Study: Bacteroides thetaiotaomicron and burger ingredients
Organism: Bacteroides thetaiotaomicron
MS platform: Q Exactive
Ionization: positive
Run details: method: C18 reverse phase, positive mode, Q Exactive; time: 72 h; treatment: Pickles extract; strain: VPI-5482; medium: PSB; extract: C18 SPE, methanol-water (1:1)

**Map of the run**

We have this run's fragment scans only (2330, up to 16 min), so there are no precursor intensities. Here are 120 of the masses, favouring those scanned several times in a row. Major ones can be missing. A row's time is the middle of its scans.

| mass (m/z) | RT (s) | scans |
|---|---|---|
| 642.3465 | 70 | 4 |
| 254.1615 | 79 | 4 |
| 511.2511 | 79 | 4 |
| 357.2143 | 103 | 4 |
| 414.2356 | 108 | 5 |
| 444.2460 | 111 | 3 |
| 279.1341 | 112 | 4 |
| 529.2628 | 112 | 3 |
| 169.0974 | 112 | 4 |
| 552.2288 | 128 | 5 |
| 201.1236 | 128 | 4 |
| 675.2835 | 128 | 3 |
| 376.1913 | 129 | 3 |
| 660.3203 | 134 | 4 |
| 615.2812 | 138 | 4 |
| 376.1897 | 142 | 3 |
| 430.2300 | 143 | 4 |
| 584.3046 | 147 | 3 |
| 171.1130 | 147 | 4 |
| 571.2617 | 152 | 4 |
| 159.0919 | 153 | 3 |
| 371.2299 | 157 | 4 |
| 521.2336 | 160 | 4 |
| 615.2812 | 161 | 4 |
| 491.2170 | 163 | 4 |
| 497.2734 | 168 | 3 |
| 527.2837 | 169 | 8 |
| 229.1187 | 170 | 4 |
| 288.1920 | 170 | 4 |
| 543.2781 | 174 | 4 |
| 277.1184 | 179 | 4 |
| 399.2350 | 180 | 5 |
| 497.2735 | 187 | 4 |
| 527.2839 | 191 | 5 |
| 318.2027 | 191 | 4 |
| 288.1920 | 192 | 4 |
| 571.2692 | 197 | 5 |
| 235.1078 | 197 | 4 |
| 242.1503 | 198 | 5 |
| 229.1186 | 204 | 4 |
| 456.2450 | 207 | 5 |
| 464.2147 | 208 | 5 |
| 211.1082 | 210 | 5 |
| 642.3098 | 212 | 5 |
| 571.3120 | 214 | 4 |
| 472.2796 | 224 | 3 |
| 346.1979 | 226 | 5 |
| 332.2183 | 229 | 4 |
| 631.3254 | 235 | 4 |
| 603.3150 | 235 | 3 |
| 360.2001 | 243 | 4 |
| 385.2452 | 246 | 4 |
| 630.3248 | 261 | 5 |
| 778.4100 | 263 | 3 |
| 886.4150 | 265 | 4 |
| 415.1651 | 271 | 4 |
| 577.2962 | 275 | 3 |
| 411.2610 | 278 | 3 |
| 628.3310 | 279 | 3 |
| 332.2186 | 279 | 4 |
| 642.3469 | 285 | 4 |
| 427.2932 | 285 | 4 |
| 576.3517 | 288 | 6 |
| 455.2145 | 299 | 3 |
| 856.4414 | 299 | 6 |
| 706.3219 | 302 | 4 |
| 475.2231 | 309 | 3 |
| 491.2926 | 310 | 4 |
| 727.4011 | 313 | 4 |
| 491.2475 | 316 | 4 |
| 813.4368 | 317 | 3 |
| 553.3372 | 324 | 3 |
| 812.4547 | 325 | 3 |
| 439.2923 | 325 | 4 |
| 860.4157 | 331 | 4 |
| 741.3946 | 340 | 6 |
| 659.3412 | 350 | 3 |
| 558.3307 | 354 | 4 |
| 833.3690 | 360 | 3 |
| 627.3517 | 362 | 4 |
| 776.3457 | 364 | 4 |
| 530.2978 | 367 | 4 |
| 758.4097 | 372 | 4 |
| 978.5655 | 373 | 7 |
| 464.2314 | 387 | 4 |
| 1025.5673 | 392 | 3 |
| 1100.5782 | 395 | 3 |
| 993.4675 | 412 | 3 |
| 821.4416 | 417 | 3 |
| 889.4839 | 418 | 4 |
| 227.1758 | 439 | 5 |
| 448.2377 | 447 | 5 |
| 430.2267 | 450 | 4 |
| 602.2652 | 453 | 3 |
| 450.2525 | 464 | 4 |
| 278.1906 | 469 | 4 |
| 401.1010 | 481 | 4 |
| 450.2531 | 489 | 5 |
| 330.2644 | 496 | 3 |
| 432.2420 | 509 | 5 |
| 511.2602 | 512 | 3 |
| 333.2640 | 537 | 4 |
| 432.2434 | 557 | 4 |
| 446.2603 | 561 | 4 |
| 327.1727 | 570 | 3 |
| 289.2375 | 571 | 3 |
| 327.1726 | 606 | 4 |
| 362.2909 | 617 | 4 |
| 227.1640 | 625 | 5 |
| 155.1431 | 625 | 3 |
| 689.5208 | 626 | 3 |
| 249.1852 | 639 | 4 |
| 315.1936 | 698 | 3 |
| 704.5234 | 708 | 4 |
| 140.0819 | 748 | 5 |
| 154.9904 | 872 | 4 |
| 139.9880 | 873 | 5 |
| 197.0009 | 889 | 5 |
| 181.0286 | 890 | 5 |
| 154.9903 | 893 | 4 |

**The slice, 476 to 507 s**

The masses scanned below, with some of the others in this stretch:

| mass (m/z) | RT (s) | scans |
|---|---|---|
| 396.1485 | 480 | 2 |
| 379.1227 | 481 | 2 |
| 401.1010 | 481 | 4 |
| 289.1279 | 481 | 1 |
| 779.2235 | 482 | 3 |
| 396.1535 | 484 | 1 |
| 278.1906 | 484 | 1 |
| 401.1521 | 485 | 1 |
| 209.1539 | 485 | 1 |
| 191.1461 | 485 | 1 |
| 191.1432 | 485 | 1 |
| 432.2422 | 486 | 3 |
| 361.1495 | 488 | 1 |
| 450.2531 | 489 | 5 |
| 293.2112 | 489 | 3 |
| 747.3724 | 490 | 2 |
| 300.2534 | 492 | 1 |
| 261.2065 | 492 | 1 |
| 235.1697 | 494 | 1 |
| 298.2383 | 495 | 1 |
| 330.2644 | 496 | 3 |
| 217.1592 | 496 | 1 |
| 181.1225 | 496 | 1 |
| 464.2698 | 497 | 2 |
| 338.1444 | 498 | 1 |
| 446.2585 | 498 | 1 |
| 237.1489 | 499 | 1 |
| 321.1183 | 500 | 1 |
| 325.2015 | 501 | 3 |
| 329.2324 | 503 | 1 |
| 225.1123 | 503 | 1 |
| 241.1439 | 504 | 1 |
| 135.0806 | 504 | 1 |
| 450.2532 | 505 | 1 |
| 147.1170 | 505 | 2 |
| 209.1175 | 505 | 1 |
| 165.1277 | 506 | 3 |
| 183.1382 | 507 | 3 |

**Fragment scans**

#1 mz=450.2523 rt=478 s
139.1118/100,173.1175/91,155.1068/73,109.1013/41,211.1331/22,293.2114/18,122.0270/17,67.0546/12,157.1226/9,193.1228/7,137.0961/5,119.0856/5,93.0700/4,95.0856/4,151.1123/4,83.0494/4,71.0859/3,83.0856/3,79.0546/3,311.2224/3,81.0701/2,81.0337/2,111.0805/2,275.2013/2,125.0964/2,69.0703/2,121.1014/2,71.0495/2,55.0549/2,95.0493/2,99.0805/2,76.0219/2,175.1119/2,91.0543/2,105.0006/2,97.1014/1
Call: Likely formula C21H39NO7S ([M+H]+, ion C21H40NO7S+). Confidence 0.88.
Peaks: m/z 67.0546 C5H7+; m/z 93.0700 C7H9+; m/z 95.0856 C7H11+; m/z 109.1013 C8H13+; m/z 119.0856 C9H11+; m/z 122.0270 C3H8NO2S+; m/z 137.0961 C9H13O+; m/z 139.1118 C9H15O+; m/z 155.1068 C9H15O2+; m/z 157.1226 C9H17O2+; m/z 173.1175 C9H17O3+; m/z 193.1228 C12H17O2+; m/z 211.1331 C12H19O3+; m/z 293.2114 C18H29O3+

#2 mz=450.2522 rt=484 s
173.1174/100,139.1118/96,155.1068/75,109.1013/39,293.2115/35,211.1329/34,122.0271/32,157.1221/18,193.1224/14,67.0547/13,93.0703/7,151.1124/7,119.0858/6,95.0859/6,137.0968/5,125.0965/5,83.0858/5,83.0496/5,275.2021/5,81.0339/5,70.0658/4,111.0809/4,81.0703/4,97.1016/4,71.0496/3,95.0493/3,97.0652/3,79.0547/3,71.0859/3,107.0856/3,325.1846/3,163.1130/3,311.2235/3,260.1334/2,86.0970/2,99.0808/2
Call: Likely formula C21H39NO7S ([M+H]+, ion C21H40NO7S+). Confidence 0.88.
Peaks: m/z 67.0547 C5H7+; m/z 70.0658 C4H8N+; m/z 81.0339 C5H5O+; m/z 83.0496 C5H7O+; m/z 83.0858 C6H11+; m/z 93.0703 C7H9+; m/z 95.0859 C7H11+; m/z 109.1013 C8H13+; m/z 119.0858 C9H11+; m/z 122.0271 C3H8NO2S+; m/z 125.0965 C8H13O+; m/z 137.0968 C9H13O+; m/z 139.1118 C9H15O+; m/z 151.1124 C10H15O+; m/z 155.1068 C9H15O2+; m/z 157.1221 C9H17O2+; m/z 173.1174 C9H17O3+; m/z 193.1224 C12H17O2+; m/z 211.1329 C12H19O3+; m/z 293.2115 C18H29O3+

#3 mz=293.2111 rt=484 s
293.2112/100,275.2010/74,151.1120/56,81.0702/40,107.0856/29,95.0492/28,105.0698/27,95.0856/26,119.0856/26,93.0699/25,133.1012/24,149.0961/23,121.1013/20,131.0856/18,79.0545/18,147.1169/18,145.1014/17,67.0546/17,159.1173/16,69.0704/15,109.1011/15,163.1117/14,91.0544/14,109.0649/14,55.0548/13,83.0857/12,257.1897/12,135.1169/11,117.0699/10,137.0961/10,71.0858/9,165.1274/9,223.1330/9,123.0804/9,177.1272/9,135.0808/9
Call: The ion is C18H29O3+. Confidence 1.00. Likely class: Fatty Acyls.
Peaks: m/z 55.0548 C4H7+; m/z 67.0546 C5H7+; m/z 69.0704 C5H9+; m/z 71.0858 C5H11+; m/z 79.0545 C6H7+; m/z 81.0702 C6H9+; m/z 83.0857 C6H11+; m/z 91.0544 C7H7+; m/z 93.0699 C7H9+; m/z 95.0492 C6H7O+; m/z 95.0856 C7H11+; m/z 105.0698 C8H9+; m/z 107.0856 C8H11+; m/z 109.0649 C7H9O+; m/z 109.1011 C8H13+; m/z 117.0699 C9H9+; m/z 119.0856 C9H11+; m/z 121.1013 C9H13+; m/z 123.0804 C8H11O+; m/z 131.0856 C10H11+; m/z 133.1012 C10H13+; m/z 135.0808 C9H11O+; m/z 135.1169 C10H15+; m/z 137.0961 C9H13O+; m/z 145.1014 C11H13+; m/z 147.1169 C11H15+; m/z 149.0961 C10H13O+; m/z 151.1120 C10H15O+; m/z 159.1173 C12H15+; m/z 163.1117 C11H15O+; m/z 165.1274 C11H17O+; m/z 177.1272 C12H17O+; m/z 223.1330 C13H19O3+ (C5H10 lost); m/z 257.1897 C18H25O+ (2 H2O lost); m/z 275.2010 C18H27O2+ (H2O lost); m/z 293.2112 C18H29O3+ (precursor)

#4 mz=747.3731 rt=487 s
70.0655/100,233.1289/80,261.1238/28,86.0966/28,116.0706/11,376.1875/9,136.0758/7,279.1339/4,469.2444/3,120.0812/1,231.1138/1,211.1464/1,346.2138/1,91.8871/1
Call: The ion is C39H51N6O9+. Confidence 0.98. Likely class: Polypeptides.
Peaks: m/z 70.0655 C4H8N+; m/z 86.0966 C5H12N+; m/z 116.0706 C5H10NO2+; m/z 136.0758 C8H10NO+; m/z 233.1289 C13H17N2O2+; m/z 261.1238 C14H17N2O3+; m/z 376.1875 C19H26N3O5+

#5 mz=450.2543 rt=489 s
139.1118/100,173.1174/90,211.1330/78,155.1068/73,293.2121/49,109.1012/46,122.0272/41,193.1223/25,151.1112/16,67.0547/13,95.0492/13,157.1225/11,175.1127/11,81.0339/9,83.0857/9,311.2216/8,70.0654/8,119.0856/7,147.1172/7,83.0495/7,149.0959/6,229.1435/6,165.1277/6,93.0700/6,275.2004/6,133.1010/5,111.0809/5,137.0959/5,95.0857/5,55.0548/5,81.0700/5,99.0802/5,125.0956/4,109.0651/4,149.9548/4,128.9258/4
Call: Likely formula C21H39NO7S ([M+H]+, ion C21H40NO7S+). Confidence 0.88.
Peaks: m/z 55.0548 C4H7+; m/z 67.0547 C5H7+; m/z 70.0654 C4H8N+; m/z 81.0339 C5H5O+; m/z 81.0700 C6H9+; m/z 83.0495 C5H7O+; m/z 83.0857 C6H11+; m/z 93.0700 C7H9+; m/z 95.0492 C6H7O+; m/z 95.0857 C7H11+; m/z 99.0802 C6H11O+; m/z 109.0651 C7H9O+; m/z 109.1012 C8H13+; m/z 111.0809 C7H11O+; m/z 119.0856 C9H11+; m/z 122.0272 C3H8NO2S+; m/z 125.0956 C8H13O+; m/z 133.1010 C10H13+; m/z 137.0959 C9H13O+; m/z 139.1118 C9H15O+; m/z 147.1172 C11H15+; m/z 149.0959 C10H13O+; m/z 151.1112 C10H15O+; m/z 155.1068 C9H15O2+; m/z 157.1225 C9H17O2+; m/z 165.1277 C11H17O+; m/z 173.1174 C9H17O3+; m/z 175.1127 C12H15O+; m/z 193.1223 C12H17O2+; m/z 211.1330 C12H19O3+; m/z 229.1435 C12H21O4+; m/z 275.2004 C18H27O2+; m/z 293.2121 C18H29O3+; m/z 311.2216 C18H31O4+

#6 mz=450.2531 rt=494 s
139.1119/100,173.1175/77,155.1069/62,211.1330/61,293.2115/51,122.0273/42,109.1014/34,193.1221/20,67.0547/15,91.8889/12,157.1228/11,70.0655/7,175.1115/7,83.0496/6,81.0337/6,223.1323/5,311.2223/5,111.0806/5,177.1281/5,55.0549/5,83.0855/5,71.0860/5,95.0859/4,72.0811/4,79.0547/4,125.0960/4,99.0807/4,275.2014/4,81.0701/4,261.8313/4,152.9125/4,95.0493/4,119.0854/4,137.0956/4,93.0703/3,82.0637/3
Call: Likely formula C21H39NO7S ([M+H]+, ion C21H40NO7S+). Confidence 0.88.
Peaks: m/z 55.0549 C4H7+; m/z 67.0547 C5H7+; m/z 70.0655 C4H8N+; m/z 71.0860 C5H11+; m/z 72.0811 C4H10N+; m/z 79.0547 C6H7+; m/z 81.0337 C5H5O+; m/z 83.0496 C5H7O+; m/z 83.0855 C6H11+; m/z 95.0859 C7H11+; m/z 99.0807 C6H11O+; m/z 109.1014 C8H13+; m/z 111.0806 C7H11O+; m/z 122.0273 C3H8NO2S+; m/z 125.0960 C8H13O+; m/z 139.1119 C9H15O+; m/z 155.1069 C9H15O2+; m/z 157.1228 C9H17O2+; m/z 173.1175 C9H17O3+; m/z 175.1115 C12H15O+; m/z 177.1281 C12H17O+; m/z 193.1221 C12H17O2+; m/z 211.1330 C12H19O3+; m/z 223.1323 C13H19O3+; m/z 293.2115 C18H29O3+; m/z 311.2223 C18H31O4+

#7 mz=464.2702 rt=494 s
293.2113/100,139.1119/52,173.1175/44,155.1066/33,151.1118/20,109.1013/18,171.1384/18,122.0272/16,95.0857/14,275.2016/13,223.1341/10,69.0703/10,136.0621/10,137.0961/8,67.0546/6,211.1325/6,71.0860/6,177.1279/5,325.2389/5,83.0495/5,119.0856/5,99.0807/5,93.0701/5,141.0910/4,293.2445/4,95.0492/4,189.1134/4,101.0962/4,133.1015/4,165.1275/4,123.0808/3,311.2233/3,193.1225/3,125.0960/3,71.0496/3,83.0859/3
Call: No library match. No confident formula. Low-mass fragments fit 173.1175 C9H17O3+, 171.1384 C10H19O2+, 155.1066 C9H15O2+, 151.1118 C10H15O+, 139.1119 C9H15O+, 137.0961 C9H13O+, 136.0621 C5H6N5+, 119.0856 C9H11+, 109.1013 C8H13+, 95.0857 C7H11+, 83.0495 C5H7O+, 71.0860 C5H11+, 69.0703 C5H9+, 67.0546 C5H7+.

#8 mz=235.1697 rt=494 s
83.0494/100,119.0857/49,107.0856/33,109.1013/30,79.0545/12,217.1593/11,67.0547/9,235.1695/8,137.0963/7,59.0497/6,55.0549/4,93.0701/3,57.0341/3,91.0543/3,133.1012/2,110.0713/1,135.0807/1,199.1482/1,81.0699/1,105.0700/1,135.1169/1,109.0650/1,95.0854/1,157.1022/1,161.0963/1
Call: The ion is C15H23O2+. Confidence 1.00. Likely class: Prenol lipids.
Peaks: m/z 59.0497 C3H7O+; m/z 67.0547 C5H7+; m/z 79.0545 C6H7+; m/z 83.0494 C5H7O+; m/z 107.0856 C8H11+; m/z 109.1013 C8H13+; m/z 119.0857 C9H11+; m/z 137.0963 C9H13O+ (C6H10O lost); m/z 217.1593 C15H21O+ (H2O lost); m/z 235.1695 C15H23O2+ (precursor)

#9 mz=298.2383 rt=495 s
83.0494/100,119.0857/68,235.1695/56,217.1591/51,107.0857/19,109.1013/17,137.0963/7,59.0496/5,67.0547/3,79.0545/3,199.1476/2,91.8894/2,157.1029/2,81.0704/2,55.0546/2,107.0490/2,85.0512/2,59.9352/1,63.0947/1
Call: The ion is C17H32NO3+. Confidence 1.00.
Peaks: m/z 59.0496 C3H7O+; m/z 83.0494 C5H7O+; m/z 107.0857 C8H11+; m/z 109.1013 C8H13+; m/z 119.0857 C9H11+; m/z 137.0963 C9H13O+; m/z 217.1591 C15H21O+; m/z 235.1695 C15H23O2+

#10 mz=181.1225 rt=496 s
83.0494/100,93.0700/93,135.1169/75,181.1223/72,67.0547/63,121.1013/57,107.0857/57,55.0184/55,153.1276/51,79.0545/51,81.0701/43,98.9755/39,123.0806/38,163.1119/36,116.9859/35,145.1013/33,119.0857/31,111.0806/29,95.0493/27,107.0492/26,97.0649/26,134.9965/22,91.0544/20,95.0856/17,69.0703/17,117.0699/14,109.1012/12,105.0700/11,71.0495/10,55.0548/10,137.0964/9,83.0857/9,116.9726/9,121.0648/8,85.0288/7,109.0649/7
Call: The ion is C11H17O2+. Confidence 1.00.
Peaks: m/z 55.0184 C3H3O+; m/z 55.0548 C4H7+; m/z 67.0547 C5H7+; m/z 69.0703 C5H9+; m/z 71.0495 C4H7O+; m/z 79.0545 C6H7+; m/z 81.0701 C6H9+; m/z 83.0494 C5H7O+ (C6H10O lost); m/z 83.0857 C6H11+ (C5H6O2 lost); m/z 85.0288 C4H5O2+ (C7H12 lost); m/z 91.0544 C7H7+ (C4H10O2 lost); m/z 93.0700 C7H9+ (C4H8O2 lost); m/z 95.0493 C6H7O+ (C5H10O lost); m/z 95.0856 C7H11+ (C4H6O2 lost); m/z 97.0649 C6H9O+ (C5H8O lost); m/z 105.0700 C8H9+ (C3H8O2 lost); m/z 107.0492 C7H7O+ (C4H10O lost); m/z 107.0857 C8H11+ (C3H6O2 lost); m/z 109.0649 C7H9O+ (C4H8O lost); m/z 109.1012 C8H13+ (C3H4O2 lost); m/z 111.0806 C7H11O+ (C4H6O lost); m/z 117.0699 C9H9+; m/z 119.0857 C9H11+ (C2H6O2 lost); m/z 121.0648 C8H9O+ (C3H8O lost); m/z 121.1013 C9H13+ (C2H4O2 lost); m/z 123.0806 C8H11O+ (C3H6O lost); m/z 135.1169 C10H15+ (CH2O2 lost); m/z 137.0964 C9H13O+ (C2H4O lost); m/z 145.1013 C11H13+ (2 H2O lost); m/z 153.1276 C10H17O+ (CO lost); m/z 163.1119 C11H15O+ (H2O lost); m/z 181.1223 C11H17O2+ (precursor)

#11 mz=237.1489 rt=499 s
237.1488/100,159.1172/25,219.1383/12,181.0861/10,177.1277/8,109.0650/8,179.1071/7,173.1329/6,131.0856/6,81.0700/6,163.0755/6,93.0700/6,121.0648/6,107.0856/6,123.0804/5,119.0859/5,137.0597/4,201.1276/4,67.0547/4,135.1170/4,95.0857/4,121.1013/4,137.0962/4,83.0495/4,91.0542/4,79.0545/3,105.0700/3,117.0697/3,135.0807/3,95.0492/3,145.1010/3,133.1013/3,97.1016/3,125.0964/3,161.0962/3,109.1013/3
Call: Likely formula C14H20O3 ([M+H]+, ion C14H21O3+). Confidence 0.87.
Peaks: m/z 67.0547 C5H7+; m/z 79.0545 C6H7+; m/z 81.0700 C6H9+; m/z 83.0495 C5H7O+; m/z 91.0542 C7H7+; m/z 93.0700 C7H9+; m/z 95.0492 C6H7O+; m/z 95.0857 C7H11+; m/z 97.1016 C7H13+; m/z 105.0700 C8H9+; m/z 107.0856 C8H11+; m/z 109.0650 C7H9O+; m/z 109.1013 C8H13+; m/z 117.0697 C9H9+; m/z 119.0859 C9H11+; m/z 121.0648 C8H9O+; m/z 121.1013 C9H13+; m/z 123.0804 C8H11O+; m/z 125.0964 C8H13O+; m/z 131.0856 C10H11+; m/z 133.1013 C10H13+; m/z 135.0807 C9H11O+; m/z 135.1170 C10H15+; m/z 137.0597 C8H9O2+; m/z 137.0962 C9H13O+; m/z 145.1010 C11H13+ (C3H8O3 lost); m/z 159.1172 C12H15+ (C2H6O3 lost); m/z 161.0962 C11H13O+ (C3H8O2 lost); m/z 163.0755 C10H11O2+ (C4H10O lost); m/z 173.1329 C13H17+ (CH2O2 + H2O lost); m/z 177.1277 C12H17O+ (C2H4O2 lost); m/z 179.1071 C11H15O2+ (C3H6O lost); m/z 181.0861 C10H13O3+ (C4H8 lost); m/z 201.1276 C14H17O+ (2 H2O lost); m/z 219.1383 C14H19O2+ (H2O lost); m/z 237.1488 C14H21O3+ (precursor)

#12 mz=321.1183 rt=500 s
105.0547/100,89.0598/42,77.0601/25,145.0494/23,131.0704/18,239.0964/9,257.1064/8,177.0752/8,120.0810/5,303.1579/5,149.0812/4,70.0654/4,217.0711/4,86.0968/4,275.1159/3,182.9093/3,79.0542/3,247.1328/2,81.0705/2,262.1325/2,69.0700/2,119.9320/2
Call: Best ion formula, uncertain: C13H21O9+. Confidence 0.57.
Ranked candidates for C13H20O9 [M+H]+: COC(=O)C(C)OC(=O)C(C)OC(=O)C(C)OC(=O)C(C)O (in silico): 0.13; none of these: 0.87
Peaks: m/z 77.0601 C3H9O2+; m/z 89.0598 C4H9O2+; m/z 105.0547 C4H9O3+; m/z 131.0704 C6H11O3+; m/z 145.0494 C6H9O4+; m/z 149.0812 C6H13O4+; m/z 177.0752 C7H13O5+

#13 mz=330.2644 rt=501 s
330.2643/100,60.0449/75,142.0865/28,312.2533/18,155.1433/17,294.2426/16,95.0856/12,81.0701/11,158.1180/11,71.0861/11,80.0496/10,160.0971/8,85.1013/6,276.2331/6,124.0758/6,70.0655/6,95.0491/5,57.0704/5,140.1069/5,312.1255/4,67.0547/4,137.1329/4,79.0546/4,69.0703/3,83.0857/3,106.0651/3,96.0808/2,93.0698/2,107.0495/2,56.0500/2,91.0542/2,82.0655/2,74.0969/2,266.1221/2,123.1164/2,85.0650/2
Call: Likely formula C18H35NO4 ([M+H]+, ion C18H36NO4+). Confidence 0.89.
Peaks: m/z 57.0704 C4H9+; m/z 60.0449 C2H6NO+; m/z 67.0547 C5H7+; m/z 69.0703 C5H9+; m/z 70.0655 C4H8N+; m/z 71.0861 C5H11+; m/z 79.0546 C6H7+; m/z 80.0496 C5H6N+; m/z 81.0701 C6H9+; m/z 85.1013 C6H13+; m/z 95.0491 C6H7O+; m/z 95.0856 C7H11+; m/z 124.0758 C7H10NO+; m/z 137.1329 C10H17+; m/z 140.1069 C8H14NO+; m/z 142.0865 C7H12NO2+; m/z 155.1433 C10H19O+; m/z 158.1180 C8H16NO2+; m/z 160.0971 C7H14NO3+; m/z 276.2331 C18H30NO+ (3 H2O lost); m/z 294.2426 C18H32NO2+ (2 H2O lost); m/z 312.2533 C18H34NO3+ (H2O lost); m/z 330.2643 C18H36NO4+ (precursor)

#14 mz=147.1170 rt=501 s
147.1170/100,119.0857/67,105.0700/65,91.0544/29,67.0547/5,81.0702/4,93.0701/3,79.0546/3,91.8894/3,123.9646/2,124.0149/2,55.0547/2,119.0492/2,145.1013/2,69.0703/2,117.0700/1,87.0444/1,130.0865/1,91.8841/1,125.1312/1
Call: The ion is C11H15+. Confidence 1.00.
Peaks: m/z 67.0547 C5H7+ (C6H8 lost); m/z 79.0546 C6H7+ (C5H8 lost); m/z 81.0702 C6H9+ (C5H6 lost); m/z 91.0544 C7H7+ (C4H8 lost); m/z 93.0701 C7H9+ (C4H6 lost); m/z 105.0700 C8H9+ (C3H6 lost); m/z 119.0857 C9H11+ (C2H4 lost); m/z 147.1170 C11H15+ (precursor)

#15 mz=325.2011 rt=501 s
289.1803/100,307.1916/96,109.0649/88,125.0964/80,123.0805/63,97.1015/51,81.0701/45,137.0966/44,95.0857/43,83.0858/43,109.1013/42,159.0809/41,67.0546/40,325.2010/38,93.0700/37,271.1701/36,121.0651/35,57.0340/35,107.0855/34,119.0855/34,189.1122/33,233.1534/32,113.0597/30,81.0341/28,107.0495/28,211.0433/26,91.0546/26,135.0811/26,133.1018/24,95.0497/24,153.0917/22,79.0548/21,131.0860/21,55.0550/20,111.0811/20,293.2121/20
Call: The ion is C18H29O5+. Confidence 1.00.
Peaks: m/z 55.0550 C4H7+; m/z 57.0340 C3H5O+; m/z 67.0546 C5H7+; m/z 79.0548 C6H7+; m/z 81.0341 C5H5O+; m/z 81.0701 C6H9+; m/z 83.0858 C6H11+; m/z 91.0546 C7H7+; m/z 93.0700 C7H9+; m/z 95.0497 C6H7O+; m/z 95.0857 C7H11+; m/z 97.1015 C7H13+; m/z 107.0495 C7H7O+; m/z 107.0855 C8H11+; m/z 109.0649 C7H9O+; m/z 109.1013 C8H13+; m/z 111.0811 C7H11O+; m/z 113.0597 C6H9O2+; m/z 119.0855 C9H11+; m/z 121.0651 C8H9O+; m/z 123.0805 C8H11O+; m/z 125.0964 C8H13O+; m/z 131.0860 C10H11+; m/z 133.1018 C10H13+; m/z 135.0811 C9H11O+; m/z 137.0966 C9H13O+; m/z 153.0917 C9H13O2+; m/z 159.0809 C11H11O+; m/z 189.1122 C9H17O4+; m/z 233.1534 C15H21O2+ (C3H8O3 lost); m/z 271.1701 C18H23O2+ (3 H2O lost); m/z 289.1803 C18H25O3+ (2 H2O lost); m/z 307.1916 C18H27O4+ (H2O lost); m/z 325.2010 C18H29O5+ (precursor)

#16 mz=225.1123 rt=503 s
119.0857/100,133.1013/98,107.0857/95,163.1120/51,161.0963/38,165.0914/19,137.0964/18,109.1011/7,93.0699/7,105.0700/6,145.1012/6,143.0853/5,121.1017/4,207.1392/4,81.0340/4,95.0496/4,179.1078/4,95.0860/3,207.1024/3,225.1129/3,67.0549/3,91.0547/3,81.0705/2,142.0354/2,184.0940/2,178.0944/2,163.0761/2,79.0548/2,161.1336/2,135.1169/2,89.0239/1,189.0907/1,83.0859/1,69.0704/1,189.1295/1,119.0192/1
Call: Likely formula C12H16O4 ([M+H]+, ion C12H17O4+). Confidence 0.80.
Peaks: m/z 81.0340 C5H5O+; m/z 93.0699 C7H9+; m/z 105.0700 C8H9+; m/z 107.0857 C8H11+; m/z 109.1011 C8H13+; m/z 119.0857 C9H11+; m/z 121.1017 C9H13+; m/z 133.1013 C10H13+ (C2H4O4 lost); m/z 137.0964 C9H13O+ (C3H4O3 lost); m/z 143.0853 C11H11+; m/z 145.1012 C11H13+ (CH4O4 lost); m/z 161.0963 C11H13O+ (CH2O2 + H2O lost); m/z 163.1120 C11H15O+ (CH2O3 lost); m/z 165.0914 C10H13O2+ (C2H4O2 lost); m/z 225.1129 C12H17O4+ (precursor)

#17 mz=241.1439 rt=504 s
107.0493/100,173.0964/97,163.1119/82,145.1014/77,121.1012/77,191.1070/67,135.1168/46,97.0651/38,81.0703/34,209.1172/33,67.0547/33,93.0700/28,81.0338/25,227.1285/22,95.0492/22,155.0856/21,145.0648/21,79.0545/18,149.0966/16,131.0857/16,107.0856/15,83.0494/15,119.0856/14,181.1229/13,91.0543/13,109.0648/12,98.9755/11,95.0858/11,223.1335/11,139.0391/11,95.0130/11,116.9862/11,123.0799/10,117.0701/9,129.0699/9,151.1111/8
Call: Likely formula C13H20O4 ([M+H]+, ion C13H21O4+). Confidence 0.87.
Ranked candidates for C13H20O4 [M+H]+: methyl 7-(3-hydroxy-5-oxocyclopenten-1-yl)heptanoate, COC(=O)CCCCCCC1=CC(O)CC1=O: 0.19; methyl 7-(3-oxo-6-oxabicyclo[3.1.0]hexan-2-yl)heptanoate, COC(=O)CCCCCCC1C(=O)CC2OC21: 0.03; none of these: 0.78
Peaks: m/z 67.0547 C5H7+; m/z 79.0545 C6H7+; m/z 81.0338 C5H5O+; m/z 81.0703 C6H9+; m/z 83.0494 C5H7O+; m/z 91.0543 C7H7+; m/z 93.0700 C7H9+; m/z 95.0130 C5H3O2+; m/z 95.0492 C6H7O+; m/z 95.0858 C7H11+; m/z 97.0651 C6H9O+; m/z 107.0493 C7H7O+; m/z 107.0856 C8H11+; m/z 109.0648 C7H9O+; m/z 117.0701 C9H9+; m/z 119.0856 C9H11+; m/z 121.1012 C9H13+; m/z 123.0799 C8H11O+; m/z 129.0699 C10H9+; m/z 131.0857 C10H11+; m/z 135.1168 C10H15+; m/z 139.0391 C7H7O3+; m/z 145.0648 C10H9O+; m/z 145.1014 C11H13+; m/z 149.0966 C10H13O+ (C3H8O3 lost); m/z 151.1111 C10H15O+ (C3H6O3 lost); m/z 155.0856 C12H11+; m/z 163.1119 C11H15O+ (C2H6O3 lost); m/z 173.0964 C12H13O+; m/z 181.1229 C11H17O2+ (C2H4O2 lost); m/z 191.1070 C12H15O2+; m/z 209.1172 C12H17O3+ (CH4O lost); m/z 223.1335 C13H19O3+ (H2O lost); m/z 227.1285 C12H19O4+ (CH2 lost)

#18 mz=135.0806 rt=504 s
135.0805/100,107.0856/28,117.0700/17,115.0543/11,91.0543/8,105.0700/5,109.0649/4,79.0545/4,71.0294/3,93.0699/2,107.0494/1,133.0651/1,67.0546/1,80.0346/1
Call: The ion is C9H11O+. Confidence 1.00.
Peaks: m/z 79.0545 C6H7+ (C3H4O lost); m/z 91.0543 C7H7+ (C2H4O lost); m/z 93.0699 C7H9+ (C2H2O lost); m/z 105.0700 C8H9+ (CH2O lost); m/z 107.0856 C8H11+ (CO lost); m/z 109.0649 C7H9O+ (C2H2 lost); m/z 117.0700 C9H9+ (H2O lost); m/z 135.0805 C9H11O+ (precursor)

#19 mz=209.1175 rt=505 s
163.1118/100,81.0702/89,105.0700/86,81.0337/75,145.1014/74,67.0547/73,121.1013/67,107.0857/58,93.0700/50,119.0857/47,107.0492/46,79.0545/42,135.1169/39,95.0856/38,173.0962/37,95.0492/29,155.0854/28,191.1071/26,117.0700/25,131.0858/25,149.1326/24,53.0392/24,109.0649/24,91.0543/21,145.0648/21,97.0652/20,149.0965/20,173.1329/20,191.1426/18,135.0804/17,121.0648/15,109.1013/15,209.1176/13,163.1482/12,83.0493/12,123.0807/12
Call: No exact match. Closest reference: 3a-hydroxy-3,5a,9-trimethyl-2H,3H,3aH,4H,5H,5aH,6H,7H,8H,9bH-naphtho[1,2-b]furan-2-one, CC1=C2C3OC(=O)C(C)C3(O)CCC2(C)CCC1 ([M+H]+ 251.1642), shifted by -42.0470 (-C3H6). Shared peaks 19, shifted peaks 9. Formula C12H16O3, [M+H]+. The scaffold is a hypothesis.
Peaks: m/z 53.0392 C4H5+; m/z 67.0547 C5H7+; m/z 79.0545 C6H7+; m/z 81.0337 C5H5O+; m/z 81.0702 C6H9+; m/z 91.0543 C7H7+; m/z 93.0700 C7H9+; m/z 95.0492 C6H7O+; m/z 95.0856 C7H11+; m/z 105.0700 C8H9+; m/z 107.0492 C7H7O+; m/z 107.0857 C8H11+; m/z 109.0649 C7H9O+; m/z 109.1013 C8H13+; m/z 117.0700 C9H9+ (C3H8O3 lost); m/z 119.0857 C9H11+ (C3H6O3 lost); m/z 121.0648 C8H9O+ (C4H8O2 lost); m/z 121.1013 C9H13+ (C3H4O3 lost); m/z 123.0807 C8H11O+ (C4H6O2 lost); m/z 131.0858 C10H11+ (C2H6O3 lost); m/z 135.0804 C9H11O+ (C3H6O2 lost); m/z 135.1169 C10H15+ (C2H2O3 lost); m/z 145.1014 C11H13+ (CH2O2 + H2O lost); m/z 149.0965 C10H13O+ (C2H4O2 lost); m/z 163.1118 C11H15O+ (CH2O2 lost); m/z 173.0962 C12H13O+ (2 H2O lost); m/z 191.1071 C12H15O2+ (H2O lost); m/z 209.1176 C12H17O3+ (precursor)

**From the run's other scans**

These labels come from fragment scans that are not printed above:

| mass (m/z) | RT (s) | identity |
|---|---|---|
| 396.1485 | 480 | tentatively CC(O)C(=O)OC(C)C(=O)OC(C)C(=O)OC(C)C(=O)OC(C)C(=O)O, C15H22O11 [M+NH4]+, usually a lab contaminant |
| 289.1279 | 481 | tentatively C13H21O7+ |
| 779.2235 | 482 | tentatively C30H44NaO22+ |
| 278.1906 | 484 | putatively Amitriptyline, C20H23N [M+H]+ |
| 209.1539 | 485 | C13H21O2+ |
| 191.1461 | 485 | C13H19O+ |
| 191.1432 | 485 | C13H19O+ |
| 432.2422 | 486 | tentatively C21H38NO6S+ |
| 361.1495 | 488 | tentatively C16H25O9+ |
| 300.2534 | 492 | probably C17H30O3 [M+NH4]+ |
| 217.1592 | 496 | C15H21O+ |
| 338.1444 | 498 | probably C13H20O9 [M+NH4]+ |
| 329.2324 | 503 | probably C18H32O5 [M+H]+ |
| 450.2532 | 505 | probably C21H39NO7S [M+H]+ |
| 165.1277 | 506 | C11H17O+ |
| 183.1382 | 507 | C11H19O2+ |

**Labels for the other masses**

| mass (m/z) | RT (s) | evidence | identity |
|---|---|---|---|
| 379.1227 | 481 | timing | probably [M+H]+ of the molecule that gives 396.1485 (C15H22O11), usually a lab contaminant |
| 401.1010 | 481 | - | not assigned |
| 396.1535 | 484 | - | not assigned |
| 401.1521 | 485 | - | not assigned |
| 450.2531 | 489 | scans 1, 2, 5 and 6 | probably C21H39NO7S [M+H]+ |
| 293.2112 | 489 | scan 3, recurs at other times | C18H29O3+ (perhaps background, or a peak's tail) |
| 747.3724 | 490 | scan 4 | C39H51N6O9+ |
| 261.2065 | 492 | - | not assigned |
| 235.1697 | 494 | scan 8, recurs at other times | C15H23O2+ (perhaps background, or a peak's tail) |
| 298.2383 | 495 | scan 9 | C17H32NO3+ |
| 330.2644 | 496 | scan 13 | probably C18H35NO4 [M+H]+ |
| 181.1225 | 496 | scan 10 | C11H17O2+ |
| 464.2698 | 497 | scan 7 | not assigned |
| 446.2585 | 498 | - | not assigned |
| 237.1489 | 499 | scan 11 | probably C14H20O3 [M+H]+ |
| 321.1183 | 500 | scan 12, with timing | probably [M+H]+ of the molecule that gives 338.1444 (C13H20O9) |
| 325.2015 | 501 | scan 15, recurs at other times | C18H29O5+ (perhaps background, or a peak's tail) |
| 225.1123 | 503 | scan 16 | probably C12H16O4 [M+H]+ |
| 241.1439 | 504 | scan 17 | probably C13H20O4 [M+H]+ |
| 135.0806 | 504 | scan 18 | C9H11O+, in a PEG-type series, so probably a contaminant |
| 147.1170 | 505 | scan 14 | C11H15+ |
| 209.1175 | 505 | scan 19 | probably C12H16O3 [M+H]+ |

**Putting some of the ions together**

- At 480 s, 2 masses probably come from one molecule, tentatively CC(O)C(=O)OC(C)C(=O)OC(C)C(=O)OC(C)C(=O)OC(C)C(=O)O (C15H22O11), usually a lab contaminant: 396.1485 [M+NH4]+ and 379.1227 [M+H]+.
- At 498 s, 2 masses probably come from one molecule, C13H20O9: 338.1444 [M+NH4]+ and 321.1183 [M+H]+.